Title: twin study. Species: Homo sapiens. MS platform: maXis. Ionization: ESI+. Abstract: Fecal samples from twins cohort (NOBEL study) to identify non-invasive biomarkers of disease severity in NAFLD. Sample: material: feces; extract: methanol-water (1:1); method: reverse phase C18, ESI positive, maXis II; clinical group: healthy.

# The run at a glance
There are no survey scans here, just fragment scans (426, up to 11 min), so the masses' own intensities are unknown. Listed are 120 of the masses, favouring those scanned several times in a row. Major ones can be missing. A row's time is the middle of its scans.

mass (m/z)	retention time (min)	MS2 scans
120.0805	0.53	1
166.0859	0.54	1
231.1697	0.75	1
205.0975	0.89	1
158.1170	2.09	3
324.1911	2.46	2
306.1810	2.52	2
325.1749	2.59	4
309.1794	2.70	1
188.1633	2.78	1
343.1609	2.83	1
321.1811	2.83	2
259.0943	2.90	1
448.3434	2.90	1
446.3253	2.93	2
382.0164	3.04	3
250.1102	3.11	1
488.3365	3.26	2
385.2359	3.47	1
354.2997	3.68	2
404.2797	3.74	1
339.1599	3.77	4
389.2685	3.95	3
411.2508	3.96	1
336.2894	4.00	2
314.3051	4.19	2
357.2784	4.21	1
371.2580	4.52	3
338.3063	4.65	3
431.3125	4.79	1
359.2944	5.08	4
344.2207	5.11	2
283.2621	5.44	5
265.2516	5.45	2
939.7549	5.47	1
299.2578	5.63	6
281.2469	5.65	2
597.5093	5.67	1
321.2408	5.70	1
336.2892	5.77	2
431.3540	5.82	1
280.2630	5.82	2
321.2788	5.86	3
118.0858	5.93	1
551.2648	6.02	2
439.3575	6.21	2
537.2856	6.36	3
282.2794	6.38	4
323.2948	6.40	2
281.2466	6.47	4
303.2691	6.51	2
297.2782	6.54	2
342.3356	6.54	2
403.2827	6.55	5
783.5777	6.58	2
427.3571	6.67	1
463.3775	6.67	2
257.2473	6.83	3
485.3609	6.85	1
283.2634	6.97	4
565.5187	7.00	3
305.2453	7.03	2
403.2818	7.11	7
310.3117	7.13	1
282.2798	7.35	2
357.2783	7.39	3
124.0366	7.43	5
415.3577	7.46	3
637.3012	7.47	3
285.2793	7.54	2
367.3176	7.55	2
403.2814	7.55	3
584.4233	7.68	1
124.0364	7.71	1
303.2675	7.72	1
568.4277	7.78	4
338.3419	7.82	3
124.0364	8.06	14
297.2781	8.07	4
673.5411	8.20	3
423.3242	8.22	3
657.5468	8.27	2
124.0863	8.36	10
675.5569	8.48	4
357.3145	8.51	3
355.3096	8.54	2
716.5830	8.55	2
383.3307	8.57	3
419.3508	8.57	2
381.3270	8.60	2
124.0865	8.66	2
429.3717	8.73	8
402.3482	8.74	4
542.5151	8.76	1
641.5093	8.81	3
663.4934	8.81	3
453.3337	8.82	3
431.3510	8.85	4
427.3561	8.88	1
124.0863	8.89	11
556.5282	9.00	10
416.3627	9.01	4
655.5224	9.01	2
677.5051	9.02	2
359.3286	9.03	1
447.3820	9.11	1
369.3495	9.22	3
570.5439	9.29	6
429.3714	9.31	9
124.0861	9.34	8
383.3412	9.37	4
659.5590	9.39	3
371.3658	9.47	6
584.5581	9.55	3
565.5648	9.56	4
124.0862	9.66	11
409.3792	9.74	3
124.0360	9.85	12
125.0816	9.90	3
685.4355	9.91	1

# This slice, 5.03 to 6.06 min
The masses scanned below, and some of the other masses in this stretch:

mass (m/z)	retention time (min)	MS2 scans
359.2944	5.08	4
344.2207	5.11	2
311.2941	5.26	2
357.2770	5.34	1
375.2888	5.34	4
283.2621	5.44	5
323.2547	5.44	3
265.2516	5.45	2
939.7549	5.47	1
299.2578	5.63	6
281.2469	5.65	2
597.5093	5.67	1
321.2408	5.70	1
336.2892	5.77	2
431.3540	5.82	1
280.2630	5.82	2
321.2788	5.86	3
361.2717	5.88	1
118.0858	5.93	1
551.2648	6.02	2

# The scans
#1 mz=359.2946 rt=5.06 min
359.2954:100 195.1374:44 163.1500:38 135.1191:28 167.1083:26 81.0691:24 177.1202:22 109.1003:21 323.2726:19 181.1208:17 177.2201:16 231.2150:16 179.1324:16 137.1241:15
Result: The ion is C24H39O2+. Some main peaks are unassigned, so the spectrum may be mixed.

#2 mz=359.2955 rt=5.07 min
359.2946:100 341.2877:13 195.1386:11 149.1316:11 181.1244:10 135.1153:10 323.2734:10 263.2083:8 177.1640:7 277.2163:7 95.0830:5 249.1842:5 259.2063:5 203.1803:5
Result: The ion is C24H39O2+.

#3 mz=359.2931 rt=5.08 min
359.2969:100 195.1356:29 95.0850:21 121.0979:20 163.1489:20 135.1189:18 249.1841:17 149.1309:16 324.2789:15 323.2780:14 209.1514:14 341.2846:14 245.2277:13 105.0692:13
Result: Fragments with one fitting formula: 105.0692 C8H9+, 95.0850 C7H11+.

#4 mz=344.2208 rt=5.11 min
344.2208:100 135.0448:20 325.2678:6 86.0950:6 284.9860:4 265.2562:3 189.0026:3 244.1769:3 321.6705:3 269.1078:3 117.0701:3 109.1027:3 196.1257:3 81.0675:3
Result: The ion is C21H30NO3+. This scan alone may not settle the call.

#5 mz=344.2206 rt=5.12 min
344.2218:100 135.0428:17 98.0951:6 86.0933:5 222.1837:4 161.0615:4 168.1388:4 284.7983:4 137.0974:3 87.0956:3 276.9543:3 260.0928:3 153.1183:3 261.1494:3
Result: Ion formula probably C21H30NO3+.

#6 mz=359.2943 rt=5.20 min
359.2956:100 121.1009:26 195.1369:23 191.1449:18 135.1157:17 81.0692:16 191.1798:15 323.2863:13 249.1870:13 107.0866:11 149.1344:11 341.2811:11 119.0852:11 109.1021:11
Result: The ion is C24H39O2+.

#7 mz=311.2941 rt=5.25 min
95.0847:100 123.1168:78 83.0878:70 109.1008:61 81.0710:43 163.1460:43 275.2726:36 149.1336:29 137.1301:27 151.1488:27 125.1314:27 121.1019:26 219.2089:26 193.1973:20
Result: The ion is C20H39O2+. This scan alone may not settle the call.

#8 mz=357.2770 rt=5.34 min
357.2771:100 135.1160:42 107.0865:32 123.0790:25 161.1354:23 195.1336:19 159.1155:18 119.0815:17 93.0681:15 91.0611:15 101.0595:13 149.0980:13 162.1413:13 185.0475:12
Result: Ion formula probably C24H37O2+.

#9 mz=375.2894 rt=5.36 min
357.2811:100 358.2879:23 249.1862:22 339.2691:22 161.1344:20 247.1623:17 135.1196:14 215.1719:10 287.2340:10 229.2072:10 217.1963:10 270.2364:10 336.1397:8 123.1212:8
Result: The ion is C24H39O3+. This scan alone may not settle the call.

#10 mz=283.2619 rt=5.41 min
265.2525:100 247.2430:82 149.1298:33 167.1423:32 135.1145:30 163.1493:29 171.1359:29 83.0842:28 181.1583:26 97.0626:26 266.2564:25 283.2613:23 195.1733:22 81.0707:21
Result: The ion is C18H35O2+. This scan alone may not settle the call.

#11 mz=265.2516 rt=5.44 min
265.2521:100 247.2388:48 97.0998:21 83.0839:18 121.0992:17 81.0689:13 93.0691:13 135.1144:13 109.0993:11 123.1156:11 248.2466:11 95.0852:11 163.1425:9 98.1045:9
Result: The ion is C18H33O+. This scan alone may not settle the call.

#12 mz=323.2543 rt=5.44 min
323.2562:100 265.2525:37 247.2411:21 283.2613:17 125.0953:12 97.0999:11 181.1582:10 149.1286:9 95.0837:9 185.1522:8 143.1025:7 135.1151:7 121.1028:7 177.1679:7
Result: Ion formula probably C18H36NaO3+. Confidence 0.85.
Peak assignments:
- 97.0999 C7H13+
- 125.0953 C8H13O+
- 181.1582 C12H21O+
- 185.1522 C11H21O2+
- 247.2411 C18H31+
- 265.2525 C18H33O+
- 283.2613 C18H35O2+ (HNaO lost)
- 323.2562 precursor

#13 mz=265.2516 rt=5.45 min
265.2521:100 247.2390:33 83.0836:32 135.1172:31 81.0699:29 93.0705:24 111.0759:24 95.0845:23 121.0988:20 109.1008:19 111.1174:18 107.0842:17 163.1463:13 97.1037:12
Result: The ion is C18H33O+. This scan alone may not settle the call.

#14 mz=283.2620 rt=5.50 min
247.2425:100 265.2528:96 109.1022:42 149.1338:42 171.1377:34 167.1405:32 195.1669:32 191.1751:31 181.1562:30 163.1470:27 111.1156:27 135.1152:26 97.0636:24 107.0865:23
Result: The ion is C18H35O2+. This scan alone may not settle the call.

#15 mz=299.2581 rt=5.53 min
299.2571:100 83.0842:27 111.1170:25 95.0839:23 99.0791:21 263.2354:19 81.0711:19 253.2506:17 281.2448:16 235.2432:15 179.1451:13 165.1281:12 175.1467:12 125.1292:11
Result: The ion is C18H35O3+.

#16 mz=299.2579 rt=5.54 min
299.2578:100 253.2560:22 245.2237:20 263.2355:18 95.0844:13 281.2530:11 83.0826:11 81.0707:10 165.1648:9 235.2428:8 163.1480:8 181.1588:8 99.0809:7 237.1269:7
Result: The ion is C18H35O3+. This scan alone may not settle the call.

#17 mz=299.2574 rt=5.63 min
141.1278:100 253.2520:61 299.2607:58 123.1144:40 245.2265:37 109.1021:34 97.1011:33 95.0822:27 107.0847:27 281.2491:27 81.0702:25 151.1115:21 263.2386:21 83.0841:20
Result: Losses from the precursor: CH2O2 to 253.2520, 3 H2O to 245.2265. Fragments with one fitting formula: 141.1278 C9H17O+, 97.1011 C7H13+, 81.0702 C6H9+.

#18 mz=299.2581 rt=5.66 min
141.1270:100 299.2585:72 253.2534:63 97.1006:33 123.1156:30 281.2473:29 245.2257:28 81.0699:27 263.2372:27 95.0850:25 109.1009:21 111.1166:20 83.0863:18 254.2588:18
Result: C18H35O3+; most likely C18H34O3 as [M+H]+. No structure assigned. Confidence 0.88.
Peak assignments:
- 81.0699 C6H9+
- 95.0850 C7H11+
- 97.1006 C7H13+
- 109.1009 C8H13+
- 111.1166 C8H15+
- 123.1156 C9H15+
- 141.1270 C9H17O+
- 245.2257 C18H29+ (3 H2O lost)
- 263.2372 C18H31O+ (2 H2O lost)
- 281.2473 C18H33O2+ (H2O lost)
- 299.2585 precursor
Ranked candidates for C18H34O3 [M+H]+:
- 10-Oxooctadecanoic acid, CCCCCCCCC(=O)CCCCCCCCC(=O)O: 0.26
- FA 18:1+1O, CCCCCCCCC1OC1CCCCCCCC(=O)O: 0.05
- something else: 0.69

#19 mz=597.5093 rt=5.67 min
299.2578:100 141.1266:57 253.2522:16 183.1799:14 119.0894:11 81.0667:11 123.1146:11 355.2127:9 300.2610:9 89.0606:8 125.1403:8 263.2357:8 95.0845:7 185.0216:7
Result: Appears at about the same time as scan 18, and together they fit one molecule, C18H34O3, as [M+H]+ there and [2M+H]+ here. That would make the ion C36H69O6+.
Peak assignments:
- 95.0845 C7H11+
- 141.1266 C9H17O+
- 253.2522 C17H33O+
- 263.2357 C18H31O+
- 299.2578 C18H35O3+

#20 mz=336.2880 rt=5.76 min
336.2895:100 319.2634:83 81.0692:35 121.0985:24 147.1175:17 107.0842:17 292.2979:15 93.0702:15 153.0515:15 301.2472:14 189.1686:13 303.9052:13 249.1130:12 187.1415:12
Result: The ion is C21H38NO2+.

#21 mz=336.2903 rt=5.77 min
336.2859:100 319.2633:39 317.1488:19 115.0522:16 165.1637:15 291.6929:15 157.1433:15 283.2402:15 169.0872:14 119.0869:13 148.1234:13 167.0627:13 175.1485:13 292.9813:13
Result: Losses from the precursor: NH3 to 319.2633. Fragments with one fitting formula: 165.1637 C12H21+.

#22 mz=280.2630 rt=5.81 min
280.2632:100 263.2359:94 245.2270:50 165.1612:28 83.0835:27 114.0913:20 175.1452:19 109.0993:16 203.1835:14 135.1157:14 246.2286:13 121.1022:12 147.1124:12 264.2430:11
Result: Tentatively the lipid FA 18:2 amide (C18H33NO, [M+H]+). Confidence 0.61.
Peak assignments:
- 114.0913 C6H12NO+
- 135.1157 C10H15+
- 245.2270 C18H29+ (H2O + NH3 lost)
- 263.2359 C18H31O+ (NH3 lost)
- 280.2632 precursor

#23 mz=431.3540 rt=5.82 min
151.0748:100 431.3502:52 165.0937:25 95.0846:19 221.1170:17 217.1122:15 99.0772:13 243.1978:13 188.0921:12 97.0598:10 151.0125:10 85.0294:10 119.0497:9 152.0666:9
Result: Ion formula probably C28H47O3+. This scan alone may not settle the call. Confidence 0.83.
Peak assignments:
- 95.0846 C7H11+
- 119.0497 C8H7O+
- 151.0748 C9H11O2+
- 221.1170 C13H17O3+
- 431.3502 precursor

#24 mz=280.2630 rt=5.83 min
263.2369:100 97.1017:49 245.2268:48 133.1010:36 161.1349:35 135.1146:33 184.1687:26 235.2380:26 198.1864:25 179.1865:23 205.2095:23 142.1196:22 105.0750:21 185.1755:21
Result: Tentative formulas, best first: C18H34NO+, score 0.76. The first would be C18H33NO as [M+H]+. Assuming C18H34NO+: assigned product ions: 263.2369 C18H31O+, 245.2268 C18H29+, 184.1687 C11H22NO+, 133.1010 C10H13+, 97.1017 C7H13+. Losses from the precursor: NH3 to 263.2369.

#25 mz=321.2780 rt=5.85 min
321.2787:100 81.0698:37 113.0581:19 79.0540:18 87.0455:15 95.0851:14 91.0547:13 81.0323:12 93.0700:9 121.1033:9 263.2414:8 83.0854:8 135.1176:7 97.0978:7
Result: C21H37O2+; most likely C21H36O2 as [M+H]+. No structure assigned. Confidence 0.84.
Peak assignments:
- 79.0540 C6H7+
- 81.0323 C5H5O+
- 81.0698 C6H9+
- 83.0854 C6H11+
- 91.0547 C7H7+
- 93.0700 C7H9+
- 95.0851 C7H11+
- 321.2787 precursor
Ranked candidates for C21H36O2 [M+H]+:
- 1-hydroxyhenicosa-2,5,12-trien-4-one, CCCCCCCCC=CCCCCCC=CC(=O)C=CCO: 0.07
- henicosa-12,15-diene-2,4-dione, CCCCCC=CCC=CCCCCCCCC(=O)CC(C)=O: 0.04
- something else: 0.89

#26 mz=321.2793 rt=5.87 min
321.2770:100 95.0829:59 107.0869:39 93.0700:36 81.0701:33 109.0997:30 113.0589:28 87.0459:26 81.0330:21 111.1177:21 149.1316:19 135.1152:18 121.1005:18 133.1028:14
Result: The ion is C21H37O2+.

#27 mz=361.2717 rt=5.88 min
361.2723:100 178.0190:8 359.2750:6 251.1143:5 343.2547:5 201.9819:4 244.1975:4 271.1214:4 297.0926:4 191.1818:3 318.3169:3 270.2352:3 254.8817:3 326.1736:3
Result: Ion formula probably C23H37O3+. This scan alone may not settle the call.

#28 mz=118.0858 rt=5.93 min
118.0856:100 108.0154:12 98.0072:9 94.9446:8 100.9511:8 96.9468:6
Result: Ion formula probably C5H12NO2+.

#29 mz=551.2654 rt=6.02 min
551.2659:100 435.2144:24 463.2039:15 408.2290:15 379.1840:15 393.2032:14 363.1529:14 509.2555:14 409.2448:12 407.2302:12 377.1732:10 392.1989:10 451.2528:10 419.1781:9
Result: Losses from the precursor: C2H2O to 509.2555.

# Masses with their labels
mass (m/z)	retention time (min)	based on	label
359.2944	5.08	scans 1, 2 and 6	probably C24H39O2+ (the spectrum may be mixed)
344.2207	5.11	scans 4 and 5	probably C21H30NO3+
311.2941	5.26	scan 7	probably C20H39O2+
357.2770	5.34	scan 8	tentatively C24H37O2+
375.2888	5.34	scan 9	probably C24H39O3+
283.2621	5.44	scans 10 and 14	probably C18H35O2+
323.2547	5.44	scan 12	tentatively C18H36NaO3+
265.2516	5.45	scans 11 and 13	probably C18H33O+
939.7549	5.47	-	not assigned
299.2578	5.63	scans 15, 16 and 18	probably C18H34O3 [M+H]+
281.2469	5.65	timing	probably [M+H-H2O]+ of the molecule that gives 299.2578 (C18H34O3)
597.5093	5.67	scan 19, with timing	probably [2M+H]+ of the molecule that gives 299.2578 (C18H34O3)
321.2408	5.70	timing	probably [M+Na]+ of the molecule that gives 299.2578 (C18H34O3)
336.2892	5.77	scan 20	probably C21H38NO2+
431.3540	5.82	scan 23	tentatively C28H47O3+
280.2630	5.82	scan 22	tentatively FA 18:2 amide, C18H33NO [M+H]+
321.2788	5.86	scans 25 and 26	probably C21H36O2 [M+H]+
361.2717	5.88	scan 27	tentatively C23H37O3+
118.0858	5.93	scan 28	tentatively C5H12NO2+
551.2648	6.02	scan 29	not assigned

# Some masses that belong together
- At 5.63 min, 4 masses probably come from one molecule, C18H34O3: 299.2578 [M+H]+, 321.2408 [M+Na]+, 281.2469 [M+H-H2O]+ and 597.5093 [2M+H]+.